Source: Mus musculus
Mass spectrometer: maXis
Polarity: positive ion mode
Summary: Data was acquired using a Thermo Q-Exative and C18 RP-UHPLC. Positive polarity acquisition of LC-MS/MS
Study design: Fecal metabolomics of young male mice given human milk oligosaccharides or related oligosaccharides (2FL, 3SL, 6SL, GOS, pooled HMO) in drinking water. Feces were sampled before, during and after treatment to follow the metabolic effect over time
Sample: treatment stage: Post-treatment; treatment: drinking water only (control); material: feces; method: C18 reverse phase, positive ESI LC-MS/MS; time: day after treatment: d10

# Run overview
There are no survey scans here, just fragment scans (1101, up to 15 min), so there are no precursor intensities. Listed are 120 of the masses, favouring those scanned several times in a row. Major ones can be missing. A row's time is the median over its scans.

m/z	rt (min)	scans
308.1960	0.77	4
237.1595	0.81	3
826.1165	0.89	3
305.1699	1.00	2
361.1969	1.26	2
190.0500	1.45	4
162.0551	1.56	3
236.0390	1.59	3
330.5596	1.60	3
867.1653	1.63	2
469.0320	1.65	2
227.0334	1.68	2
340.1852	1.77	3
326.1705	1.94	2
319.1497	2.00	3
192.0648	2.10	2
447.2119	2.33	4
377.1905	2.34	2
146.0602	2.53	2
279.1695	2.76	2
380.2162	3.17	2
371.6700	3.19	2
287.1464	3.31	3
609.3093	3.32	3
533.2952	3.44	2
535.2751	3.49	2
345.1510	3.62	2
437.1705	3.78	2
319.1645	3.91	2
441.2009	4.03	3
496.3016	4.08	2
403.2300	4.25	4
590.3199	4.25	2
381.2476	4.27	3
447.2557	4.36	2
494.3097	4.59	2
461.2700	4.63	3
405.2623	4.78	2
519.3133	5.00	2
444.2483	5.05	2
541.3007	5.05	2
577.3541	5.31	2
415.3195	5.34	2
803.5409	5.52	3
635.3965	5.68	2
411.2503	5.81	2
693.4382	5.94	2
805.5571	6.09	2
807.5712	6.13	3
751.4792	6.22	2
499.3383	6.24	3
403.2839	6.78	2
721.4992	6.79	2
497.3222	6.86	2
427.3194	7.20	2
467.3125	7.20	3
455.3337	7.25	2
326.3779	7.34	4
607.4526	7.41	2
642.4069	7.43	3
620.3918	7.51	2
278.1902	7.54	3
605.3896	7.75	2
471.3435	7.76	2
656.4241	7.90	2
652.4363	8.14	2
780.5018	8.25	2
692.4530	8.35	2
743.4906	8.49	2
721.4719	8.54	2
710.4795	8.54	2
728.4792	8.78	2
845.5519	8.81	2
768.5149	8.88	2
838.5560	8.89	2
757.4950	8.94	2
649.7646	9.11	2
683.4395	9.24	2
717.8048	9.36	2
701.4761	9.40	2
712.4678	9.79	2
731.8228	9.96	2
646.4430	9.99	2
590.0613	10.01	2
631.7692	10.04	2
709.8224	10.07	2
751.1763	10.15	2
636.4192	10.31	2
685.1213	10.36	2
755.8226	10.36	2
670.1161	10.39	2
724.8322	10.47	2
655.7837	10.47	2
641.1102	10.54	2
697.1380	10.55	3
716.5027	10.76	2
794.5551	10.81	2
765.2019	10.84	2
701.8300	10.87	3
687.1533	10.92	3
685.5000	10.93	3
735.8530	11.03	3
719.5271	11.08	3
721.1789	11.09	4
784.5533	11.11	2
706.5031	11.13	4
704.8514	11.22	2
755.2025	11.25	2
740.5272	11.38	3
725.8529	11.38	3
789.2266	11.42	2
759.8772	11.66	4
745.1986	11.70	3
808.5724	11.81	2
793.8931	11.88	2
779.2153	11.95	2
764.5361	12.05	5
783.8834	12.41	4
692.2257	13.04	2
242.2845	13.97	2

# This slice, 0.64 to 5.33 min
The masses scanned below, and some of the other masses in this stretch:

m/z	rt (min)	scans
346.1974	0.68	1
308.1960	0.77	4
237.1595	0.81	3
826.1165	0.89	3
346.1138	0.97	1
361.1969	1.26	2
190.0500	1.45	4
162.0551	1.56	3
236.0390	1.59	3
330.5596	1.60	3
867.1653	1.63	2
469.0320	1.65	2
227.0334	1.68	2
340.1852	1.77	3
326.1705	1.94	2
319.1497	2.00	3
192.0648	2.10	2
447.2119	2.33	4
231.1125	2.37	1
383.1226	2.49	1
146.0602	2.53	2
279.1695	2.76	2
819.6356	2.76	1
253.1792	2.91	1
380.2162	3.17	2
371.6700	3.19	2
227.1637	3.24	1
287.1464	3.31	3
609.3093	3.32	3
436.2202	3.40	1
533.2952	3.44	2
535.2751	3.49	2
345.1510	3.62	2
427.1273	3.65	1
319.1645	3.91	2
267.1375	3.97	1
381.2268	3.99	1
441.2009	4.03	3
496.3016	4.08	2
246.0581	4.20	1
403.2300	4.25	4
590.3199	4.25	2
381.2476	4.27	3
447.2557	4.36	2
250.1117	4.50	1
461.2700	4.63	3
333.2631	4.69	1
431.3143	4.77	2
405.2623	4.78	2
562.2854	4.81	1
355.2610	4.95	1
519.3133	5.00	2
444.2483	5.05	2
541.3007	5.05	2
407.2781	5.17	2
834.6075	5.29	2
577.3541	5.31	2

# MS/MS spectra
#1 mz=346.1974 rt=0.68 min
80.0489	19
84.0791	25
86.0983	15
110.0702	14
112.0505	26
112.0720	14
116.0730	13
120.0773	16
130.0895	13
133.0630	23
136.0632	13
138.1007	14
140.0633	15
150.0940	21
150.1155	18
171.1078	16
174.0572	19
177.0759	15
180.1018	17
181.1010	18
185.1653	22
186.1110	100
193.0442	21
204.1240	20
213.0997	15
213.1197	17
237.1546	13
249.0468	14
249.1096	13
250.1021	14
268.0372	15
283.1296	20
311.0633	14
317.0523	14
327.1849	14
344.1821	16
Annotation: Formula candidates: C15H28N3O6+, score 0.14. Low-mass fragments fit 80.0489 C5H6N+.

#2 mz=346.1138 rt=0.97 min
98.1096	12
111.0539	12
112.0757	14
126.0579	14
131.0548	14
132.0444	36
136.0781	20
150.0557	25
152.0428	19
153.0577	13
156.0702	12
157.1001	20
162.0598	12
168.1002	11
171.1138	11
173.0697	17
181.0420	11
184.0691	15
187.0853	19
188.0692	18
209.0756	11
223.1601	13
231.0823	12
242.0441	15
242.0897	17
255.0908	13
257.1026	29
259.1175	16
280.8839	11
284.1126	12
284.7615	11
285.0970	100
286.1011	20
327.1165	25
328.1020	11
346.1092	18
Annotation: Losses from the precursor: H2O to 328.1020.

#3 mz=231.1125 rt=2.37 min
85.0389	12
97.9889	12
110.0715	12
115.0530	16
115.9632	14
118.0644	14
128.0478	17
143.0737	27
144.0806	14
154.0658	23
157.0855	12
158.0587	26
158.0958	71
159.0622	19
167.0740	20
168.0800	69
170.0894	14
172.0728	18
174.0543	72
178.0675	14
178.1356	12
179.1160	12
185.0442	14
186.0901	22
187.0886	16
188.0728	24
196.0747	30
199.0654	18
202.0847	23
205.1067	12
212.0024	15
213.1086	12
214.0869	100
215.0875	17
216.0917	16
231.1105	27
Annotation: C13H15N2O2+; most likely C13H14N2O2 as [M+H]+. No structure assigned. Estimated probability 0.84.
Peaks: m/z 85.0389 C3H5N2O+; m/z 115.0530 C9H7+; m/z 118.0644 C8H8N+; m/z 143.0737 C10H9N+•; m/z 144.0806 C10H10N+; m/z 154.0658 C11H8N+; m/z 158.0587 C10H8NO+; m/z 158.0958 C11H12N+; m/z 168.0800 C12H10N+; m/z 174.0543 C10H8NO2+; m/z 186.0901 C12H12NO+; m/z 196.0747 C13H10NO+; m/z 202.0847 C12H12NO2+; m/z 214.0869 C13H12NO2+; m/z 231.1105 C13H15N2O2+ precursor

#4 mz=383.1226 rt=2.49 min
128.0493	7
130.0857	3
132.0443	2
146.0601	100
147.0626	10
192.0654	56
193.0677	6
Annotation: The ion is C20H19N2O6+. Estimated probability 0.98.
Peaks: m/z 128.0493 C9H6N+; m/z 146.0601 C9H8NO+; m/z 192.0654 C10H10NO3+

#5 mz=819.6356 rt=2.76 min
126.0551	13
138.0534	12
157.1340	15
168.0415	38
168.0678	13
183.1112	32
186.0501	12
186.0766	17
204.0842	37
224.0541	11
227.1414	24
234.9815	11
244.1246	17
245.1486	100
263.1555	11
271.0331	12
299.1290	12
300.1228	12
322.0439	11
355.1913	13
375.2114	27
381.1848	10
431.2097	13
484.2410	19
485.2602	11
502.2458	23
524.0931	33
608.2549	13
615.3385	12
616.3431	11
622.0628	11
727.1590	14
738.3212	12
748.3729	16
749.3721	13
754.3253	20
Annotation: Low-mass fragments fit 157.1340 C8H17N2O+, 126.0551 C6H8NO2+.

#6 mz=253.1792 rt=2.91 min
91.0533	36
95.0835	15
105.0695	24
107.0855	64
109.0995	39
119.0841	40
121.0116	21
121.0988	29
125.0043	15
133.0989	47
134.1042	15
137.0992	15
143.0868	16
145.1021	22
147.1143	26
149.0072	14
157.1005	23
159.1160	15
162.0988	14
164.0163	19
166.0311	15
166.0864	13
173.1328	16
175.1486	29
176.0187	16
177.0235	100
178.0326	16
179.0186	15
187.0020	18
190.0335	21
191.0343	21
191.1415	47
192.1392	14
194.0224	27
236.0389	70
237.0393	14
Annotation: Low-mass fragments fit 107.0855 C8H11+, 105.0695 C8H9+.

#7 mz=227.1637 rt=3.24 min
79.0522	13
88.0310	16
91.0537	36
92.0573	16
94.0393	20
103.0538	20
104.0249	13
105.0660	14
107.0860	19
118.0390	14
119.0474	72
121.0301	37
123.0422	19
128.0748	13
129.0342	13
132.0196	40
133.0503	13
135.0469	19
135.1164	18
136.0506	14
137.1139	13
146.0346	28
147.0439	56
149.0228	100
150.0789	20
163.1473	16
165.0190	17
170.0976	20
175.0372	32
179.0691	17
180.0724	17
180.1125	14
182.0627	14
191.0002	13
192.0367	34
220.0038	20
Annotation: Losses from the precursor: CH2O2 + H2O to 163.1473. Low-mass fragments fit 163.1473 C12H19+, 135.1164 C10H15+, 107.0860 C8H11+.

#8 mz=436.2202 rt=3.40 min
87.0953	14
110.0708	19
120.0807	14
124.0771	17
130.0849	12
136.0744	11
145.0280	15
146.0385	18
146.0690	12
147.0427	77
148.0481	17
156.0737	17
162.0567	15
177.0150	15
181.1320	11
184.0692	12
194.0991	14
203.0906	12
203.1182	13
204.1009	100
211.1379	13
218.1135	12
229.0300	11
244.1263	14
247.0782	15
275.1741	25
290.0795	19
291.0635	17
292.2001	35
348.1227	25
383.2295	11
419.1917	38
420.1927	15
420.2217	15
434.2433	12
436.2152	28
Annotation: Tentative composition C25H30N3O4+. A better scan would help confirm this. Estimated probability 0.85.
Peaks: m/z 110.0708 C5H8N3+; m/z 120.0807 C8H10N+; m/z 130.0849 C6H12NO2+; m/z 136.0744 C8H10NO+; m/z 145.0280 C9H5O2+; m/z 181.1320 C10H17N2O+; m/z 203.1182 C12H15N2O+; m/z 204.1009 C12H14NO2+; m/z 218.1135 C8H16N3O4+; m/z 275.1741 C16H23N2O2+; m/z 290.0795 C18H12NO3+; m/z 291.0635 C18H11O4+; m/z 348.1227 C21H18NO4+

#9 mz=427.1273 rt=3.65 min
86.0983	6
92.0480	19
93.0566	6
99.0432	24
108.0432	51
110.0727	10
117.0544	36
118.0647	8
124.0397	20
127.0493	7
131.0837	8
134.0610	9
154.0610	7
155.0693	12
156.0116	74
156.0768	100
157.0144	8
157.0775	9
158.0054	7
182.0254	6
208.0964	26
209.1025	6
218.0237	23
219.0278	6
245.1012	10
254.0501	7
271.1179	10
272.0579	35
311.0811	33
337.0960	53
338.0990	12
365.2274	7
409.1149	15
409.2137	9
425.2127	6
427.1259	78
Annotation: C17H23N4O7S+; most likely C17H22N4O7S as [M+H]+. No structure assigned. Estimated probability 0.93.
Peaks: m/z 99.0432 C5H7O2+; m/z 117.0544 C5H9O3+; m/z 118.0647 C8H8N+; m/z 124.0397 C6H6NO2+; m/z 127.0493 C5H7N2O2+; m/z 154.0610 C6H8N3O2+; m/z 155.0693 C8H11O3+; m/z 156.0116 C6H6NO2S+; m/z 156.0768 C6H10N3O2+; m/z 208.0964 C11H14NO3+; m/z 272.0579 C11H14NO5S+; m/z 311.0811 C12H15N4O4S+; m/z 337.0960 C14H17N4O4S+; m/z 409.1149 C17H21N4O6S+; m/z 427.1259 C17H23N4O7S+ precursor

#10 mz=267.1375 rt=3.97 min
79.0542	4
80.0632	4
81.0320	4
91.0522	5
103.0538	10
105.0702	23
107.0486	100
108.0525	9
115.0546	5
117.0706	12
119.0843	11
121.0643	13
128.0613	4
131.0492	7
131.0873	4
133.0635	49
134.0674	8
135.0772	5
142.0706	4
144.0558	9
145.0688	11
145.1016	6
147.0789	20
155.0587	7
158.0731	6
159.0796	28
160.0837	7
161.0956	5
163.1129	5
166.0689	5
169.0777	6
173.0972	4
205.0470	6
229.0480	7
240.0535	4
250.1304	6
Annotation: The ion is C18H19O2+. Estimated probability 1.00.
Peaks: m/z 79.0542 C6H7+; m/z 103.0538 C8H7+; m/z 105.0702 C8H9+; m/z 107.0486 C7H7O+; m/z 115.0546 C9H7+; m/z 117.0706 C9H9+; m/z 119.0843 C9H11+; m/z 121.0643 C8H9O+; m/z 131.0492 C9H7O+; m/z 133.0635 C9H9O+; m/z 145.1016 C11H13+; m/z 159.0796 C11H11O+; m/z 161.0956 C11H13O+

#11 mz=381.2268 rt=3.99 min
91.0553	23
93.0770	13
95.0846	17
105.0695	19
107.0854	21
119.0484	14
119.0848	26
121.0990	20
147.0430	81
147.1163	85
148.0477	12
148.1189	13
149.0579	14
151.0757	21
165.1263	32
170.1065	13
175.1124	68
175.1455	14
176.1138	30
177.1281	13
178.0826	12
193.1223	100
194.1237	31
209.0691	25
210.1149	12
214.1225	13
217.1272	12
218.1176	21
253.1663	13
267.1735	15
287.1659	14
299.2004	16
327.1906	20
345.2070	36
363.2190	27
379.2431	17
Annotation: Losses from the precursor: 2 H2O to 345.2070. Low-mass fragments fit 147.1163 C11H15+, 119.0848 C9H11+, 107.0854 C8H11+, 105.0695 C8H9+.

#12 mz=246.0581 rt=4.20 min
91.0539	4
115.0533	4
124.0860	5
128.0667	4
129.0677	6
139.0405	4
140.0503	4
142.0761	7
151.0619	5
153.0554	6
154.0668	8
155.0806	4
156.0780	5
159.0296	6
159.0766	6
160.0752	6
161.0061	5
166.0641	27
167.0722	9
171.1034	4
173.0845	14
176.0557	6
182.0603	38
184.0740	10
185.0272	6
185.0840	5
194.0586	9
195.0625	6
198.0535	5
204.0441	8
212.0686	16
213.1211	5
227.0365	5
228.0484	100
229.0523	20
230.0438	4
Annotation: C13H12NO2S+; most likely C13H11NO2S as [M+H]+. No structure assigned. Estimated probability 0.90.
Peaks: m/z 91.0539 C7H7+; m/z 115.0533 C9H7+; m/z 140.0503 C10H6N+; m/z 160.0752 C10H10NO+; m/z 161.0061 C9H5OS+; m/z 166.0641 C12H8N+; m/z 182.0603 C12H8NO+; m/z 194.0586 C13H8NO+; m/z 198.0535 C12H8NO2+; m/z 212.0686 C13H10NO2+; m/z 228.0484 C13H10NOS+

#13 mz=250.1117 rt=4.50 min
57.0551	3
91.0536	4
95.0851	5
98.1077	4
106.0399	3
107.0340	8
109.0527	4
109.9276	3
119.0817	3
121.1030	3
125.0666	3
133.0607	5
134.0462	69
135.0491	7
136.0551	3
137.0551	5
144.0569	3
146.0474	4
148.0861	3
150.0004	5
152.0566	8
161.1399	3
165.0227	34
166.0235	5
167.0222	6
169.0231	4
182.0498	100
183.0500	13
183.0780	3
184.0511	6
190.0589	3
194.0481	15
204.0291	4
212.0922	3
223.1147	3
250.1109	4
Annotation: C11H16N5S+; most likely C11H15N5S as [M+H]+. No structure assigned. Estimated probability 0.94. Class: Imidazopyrimidines.
Peaks: m/z 91.0536 C7H7+; m/z 95.0851 C7H11+; m/z 107.0340 C4H3N4+; m/z 134.0462 C5H4N5+; m/z 165.0227 C6H5N4S+; m/z 182.0498 C6H8N5S+; m/z 194.0481 C7H8N5S+; m/z 250.1109 C11H16N5S+ precursor
Chance of each structure for C11H15N5S [M+H]+: N-(3-methylbut-2-enyl)-2-methylsulfanyl-7H-purin-6-amine, CSc1nc(NCC=C(C)C)c2[nH]cnc2n1, p=0.34; none of these, p=0.66

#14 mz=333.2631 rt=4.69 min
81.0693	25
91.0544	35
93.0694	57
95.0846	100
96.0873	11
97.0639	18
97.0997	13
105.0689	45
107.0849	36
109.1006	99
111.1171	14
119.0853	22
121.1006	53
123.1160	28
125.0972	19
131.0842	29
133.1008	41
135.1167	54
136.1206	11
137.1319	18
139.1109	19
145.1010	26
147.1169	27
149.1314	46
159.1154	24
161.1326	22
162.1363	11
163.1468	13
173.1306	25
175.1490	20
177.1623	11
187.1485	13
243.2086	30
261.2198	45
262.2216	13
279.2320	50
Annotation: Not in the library, but it fragments like 8-hydroxy-8-(3-octyloxiran-2-yl)octanoic acid (CCCCCCCCC1OC1C(O)CCCCCCC(=O)O) offset by +18.0106 = +H2O. 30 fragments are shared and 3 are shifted. Ion formula C18H37O5+. Treat the relationship as a lead only.
Peaks: m/z 81.0693 C6H9+; m/z 91.0544 C7H7+; m/z 93.0694 C7H9+; m/z 95.0846 C7H11+; m/z 97.0639 C6H9O+; m/z 105.0689 C8H9+; m/z 107.0849 C8H11+; m/z 109.1006 C8H13+; m/z 119.0853 C9H11+; m/z 121.1006 C9H13+; m/z 123.1160 C9H15+; m/z 131.0842 C10H11+; m/z 135.1167 C10H15+; m/z 137.1319 C10H17+; m/z 139.1109 C9H15O+; m/z 147.1169 C11H15+; m/z 149.1314 C11H17+; m/z 159.1154 C12H15+; m/z 161.1326 C12H17+; m/z 177.1623 C13H21+; m/z 243.2086 C18H27+; m/z 261.2198 C18H29O+; m/z 279.2320 C18H31O2+

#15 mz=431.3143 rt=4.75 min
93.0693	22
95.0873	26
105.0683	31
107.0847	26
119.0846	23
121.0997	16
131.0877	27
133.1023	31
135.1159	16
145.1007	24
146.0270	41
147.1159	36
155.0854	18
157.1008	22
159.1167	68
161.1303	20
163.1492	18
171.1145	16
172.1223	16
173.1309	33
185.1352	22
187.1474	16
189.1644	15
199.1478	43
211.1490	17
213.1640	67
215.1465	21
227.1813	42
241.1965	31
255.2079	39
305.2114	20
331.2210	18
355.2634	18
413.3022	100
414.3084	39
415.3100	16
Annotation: The ion is C27H43O4+. Estimated probability 1.00. Class: Steroids and steroid derivatives.
Peaks: m/z 93.0693 C7H9+; m/z 107.0847 C8H11+; m/z 119.0846 C9H11+; m/z 135.1159 C10H15+; m/z 145.1007 C11H13+; m/z 147.1159 C11H15+; m/z 155.0854 C12H11+; m/z 157.1008 C12H13+; m/z 159.1167 C12H15+; m/z 173.1309 C13H17+; m/z 187.1474 C14H19+; m/z 189.1644 C14H21+; m/z 199.1478 C15H19+; m/z 211.1490 C16H19+; m/z 213.1640 C16H21+; m/z 305.2114 C19H29O3+; m/z 355.2634 C24H35O2+; m/z 413.3022 C27H41O3+
Chance of each structure: CC(CCCC(C)(O)C(=O)O)C1CCC2C3C(O)CC4CC(O)CCC4(C)C3CC(O)C12C as [M+H-2H2O]+, p=0.12; CC(=CCCC(C)C1CCC2C3C(O)CC4CC(O)CCC4(C)C3CC(O)C12C)C(=O)O as [M+H-H2O]+, p=0.04; CC(CCC(O)C(C)C(=O)O)C1CCC2C3C(O)CC4CC(O)CCC4(C)C3CC(O)C12C as [M+H-2H2O]+, p=0.03; none of these, p=0.81

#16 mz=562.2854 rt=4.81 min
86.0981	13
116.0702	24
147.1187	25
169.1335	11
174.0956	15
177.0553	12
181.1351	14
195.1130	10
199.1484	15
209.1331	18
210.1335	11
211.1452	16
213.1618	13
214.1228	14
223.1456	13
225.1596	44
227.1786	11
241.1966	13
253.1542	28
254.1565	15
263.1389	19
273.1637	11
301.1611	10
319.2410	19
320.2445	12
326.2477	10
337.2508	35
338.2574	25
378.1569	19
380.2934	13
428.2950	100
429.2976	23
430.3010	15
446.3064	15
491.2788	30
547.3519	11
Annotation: Low-mass fragments fit 116.0702 C5H10NO2+.

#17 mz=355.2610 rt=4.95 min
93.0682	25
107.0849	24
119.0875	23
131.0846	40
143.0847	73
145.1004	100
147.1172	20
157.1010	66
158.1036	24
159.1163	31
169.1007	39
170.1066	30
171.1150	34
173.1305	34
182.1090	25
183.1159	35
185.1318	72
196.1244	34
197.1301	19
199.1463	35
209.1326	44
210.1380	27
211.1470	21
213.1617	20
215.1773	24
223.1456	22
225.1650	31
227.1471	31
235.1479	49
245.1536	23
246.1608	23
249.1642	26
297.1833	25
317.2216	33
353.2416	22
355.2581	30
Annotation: The ion is C24H35O2+. May be an in-source fragment. Estimated probability 0.98.
Peaks: m/z 107.0849 C8H11+; m/z 131.0846 C10H11+; m/z 143.0847 C11H11+; m/z 145.1004 C11H13+; m/z 147.1172 C11H15+; m/z 157.1010 C12H13+; m/z 159.1163 C12H15+; m/z 169.1007 C13H13+; m/z 182.1090 C14H14+•; m/z 183.1159 C14H15+; m/z 185.1318 C14H17+; m/z 196.1244 C15H16+•; m/z 199.1463 C15H19+; m/z 209.1326 C16H17+; m/z 211.1470 C16H19+; m/z 245.1536 C16H21O2+; m/z 246.1608 C16H22O2+•; m/z 297.1833 C20H25O2+; m/z 355.2581 C24H35O2+ precursor

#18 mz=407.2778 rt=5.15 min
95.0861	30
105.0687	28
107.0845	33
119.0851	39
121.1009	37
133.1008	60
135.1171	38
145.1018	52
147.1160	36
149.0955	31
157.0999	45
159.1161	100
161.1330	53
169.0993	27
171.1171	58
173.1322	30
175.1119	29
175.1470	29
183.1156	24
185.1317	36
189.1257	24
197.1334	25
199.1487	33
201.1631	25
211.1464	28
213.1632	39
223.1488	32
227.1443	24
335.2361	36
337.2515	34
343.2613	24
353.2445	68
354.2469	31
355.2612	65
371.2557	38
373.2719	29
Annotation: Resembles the [M+H-H2O]+ spectrum of 3a,4b,7a-trihydroxy-5b-cholanoic acid (CC(CCC(=O)O)C1CCC2C3C(O)CC4C(O)C(O)CCC4(C)C3CCC12C, m/z 391.2843); the precursor differs by +O. (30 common, 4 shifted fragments) Ion formula C24H39O5+. Treat the relationship as a lead only.
Peaks: m/z 95.0861 C7H11+; m/z 105.0687 C8H9+; m/z 107.0845 C8H11+; m/z 119.0851 C9H11+; m/z 121.1009 C9H13+; m/z 133.1008 C10H13+; m/z 135.1171 C10H15+; m/z 145.1018 C11H13+; m/z 147.1160 C11H15+; m/z 149.0955 C10H13O+; m/z 157.0999 C12H13+; m/z 159.1161 C12H15+; m/z 161.1330 C12H17+; m/z 171.1171 C13H15+; m/z 173.1322 C13H17+; m/z 175.1119 C12H15O+; m/z 175.1470 C13H19+; m/z 185.1317 C14H17+; m/z 189.1257 C13H17O+; m/z 197.1334 C15H17+; m/z 199.1487 C15H19+; m/z 201.1631 C15H21+; m/z 211.1464 C16H19+; m/z 213.1632 C16H21+; m/z 223.1488 C17H19+; m/z 335.2361 C24H31O+; m/z 353.2445 C24H33O2+; m/z 371.2557 C24H35O3+

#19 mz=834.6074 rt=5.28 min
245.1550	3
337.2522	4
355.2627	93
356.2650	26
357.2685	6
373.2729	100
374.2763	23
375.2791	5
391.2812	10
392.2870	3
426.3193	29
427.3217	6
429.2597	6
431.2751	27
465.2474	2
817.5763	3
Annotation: The ion is C48H84NO10+. Estimated probability 0.97. Class: Steroids and steroid derivatives.
Peaks: m/z 355.2627 C24H35O2+; m/z 373.2729 C24H37O3+; m/z 391.2812 C24H39O4+; m/z 426.3193 C24H44NO5+

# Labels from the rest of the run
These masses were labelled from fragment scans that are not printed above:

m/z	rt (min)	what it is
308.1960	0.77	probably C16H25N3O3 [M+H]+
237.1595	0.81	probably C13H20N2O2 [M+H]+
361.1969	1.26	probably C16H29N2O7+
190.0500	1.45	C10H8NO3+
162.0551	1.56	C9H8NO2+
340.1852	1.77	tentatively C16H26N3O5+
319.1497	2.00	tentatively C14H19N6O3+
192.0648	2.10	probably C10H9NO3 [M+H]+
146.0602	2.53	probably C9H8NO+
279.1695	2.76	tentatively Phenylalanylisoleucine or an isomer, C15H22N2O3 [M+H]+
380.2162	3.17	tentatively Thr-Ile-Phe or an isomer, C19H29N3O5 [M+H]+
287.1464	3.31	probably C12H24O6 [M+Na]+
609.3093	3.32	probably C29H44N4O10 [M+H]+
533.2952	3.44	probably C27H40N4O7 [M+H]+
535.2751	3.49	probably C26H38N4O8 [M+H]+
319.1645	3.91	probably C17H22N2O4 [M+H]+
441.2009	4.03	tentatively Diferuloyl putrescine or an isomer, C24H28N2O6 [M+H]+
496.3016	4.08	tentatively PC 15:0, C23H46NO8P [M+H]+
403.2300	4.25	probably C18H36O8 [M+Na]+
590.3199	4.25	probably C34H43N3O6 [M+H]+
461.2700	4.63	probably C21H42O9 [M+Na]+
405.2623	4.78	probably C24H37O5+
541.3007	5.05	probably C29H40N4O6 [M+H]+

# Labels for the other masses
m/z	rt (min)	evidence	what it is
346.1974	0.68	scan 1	unassigned
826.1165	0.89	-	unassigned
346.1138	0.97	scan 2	unassigned
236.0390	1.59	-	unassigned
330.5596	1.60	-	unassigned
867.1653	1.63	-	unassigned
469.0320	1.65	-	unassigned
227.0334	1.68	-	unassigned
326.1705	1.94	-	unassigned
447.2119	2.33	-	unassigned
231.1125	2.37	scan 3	probably C13H14N2O2 [M+H]+
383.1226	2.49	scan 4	C20H19N2O6+
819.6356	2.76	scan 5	unassigned
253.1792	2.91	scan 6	unassigned
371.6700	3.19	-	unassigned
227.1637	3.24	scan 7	unassigned
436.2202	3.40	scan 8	tentatively C25H30N3O4+
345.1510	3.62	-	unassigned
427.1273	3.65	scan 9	probably C17H22N4O7S [M+H]+
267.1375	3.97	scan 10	C18H19O2+
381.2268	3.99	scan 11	unassigned
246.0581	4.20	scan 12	probably C13H11NO2S [M+H]+
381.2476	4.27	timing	probably [M+H]+ of the molecule that gives 403.2300 (C18H36O8)
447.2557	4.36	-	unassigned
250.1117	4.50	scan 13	probably C11H15N5S [M+H]+
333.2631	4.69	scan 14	C18H37O5+
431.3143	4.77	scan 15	C27H43O4+
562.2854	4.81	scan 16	unassigned
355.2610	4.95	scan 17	C24H35O2+
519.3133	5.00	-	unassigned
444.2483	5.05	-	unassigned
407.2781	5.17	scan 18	C24H39O5+
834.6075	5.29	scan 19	C48H84NO10+
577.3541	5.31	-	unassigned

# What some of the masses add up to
- At 4.25 min, 2 masses probably come from one molecule, C18H36O8: 403.2300 [M+Na]+ and 381.2476 [M+H]+.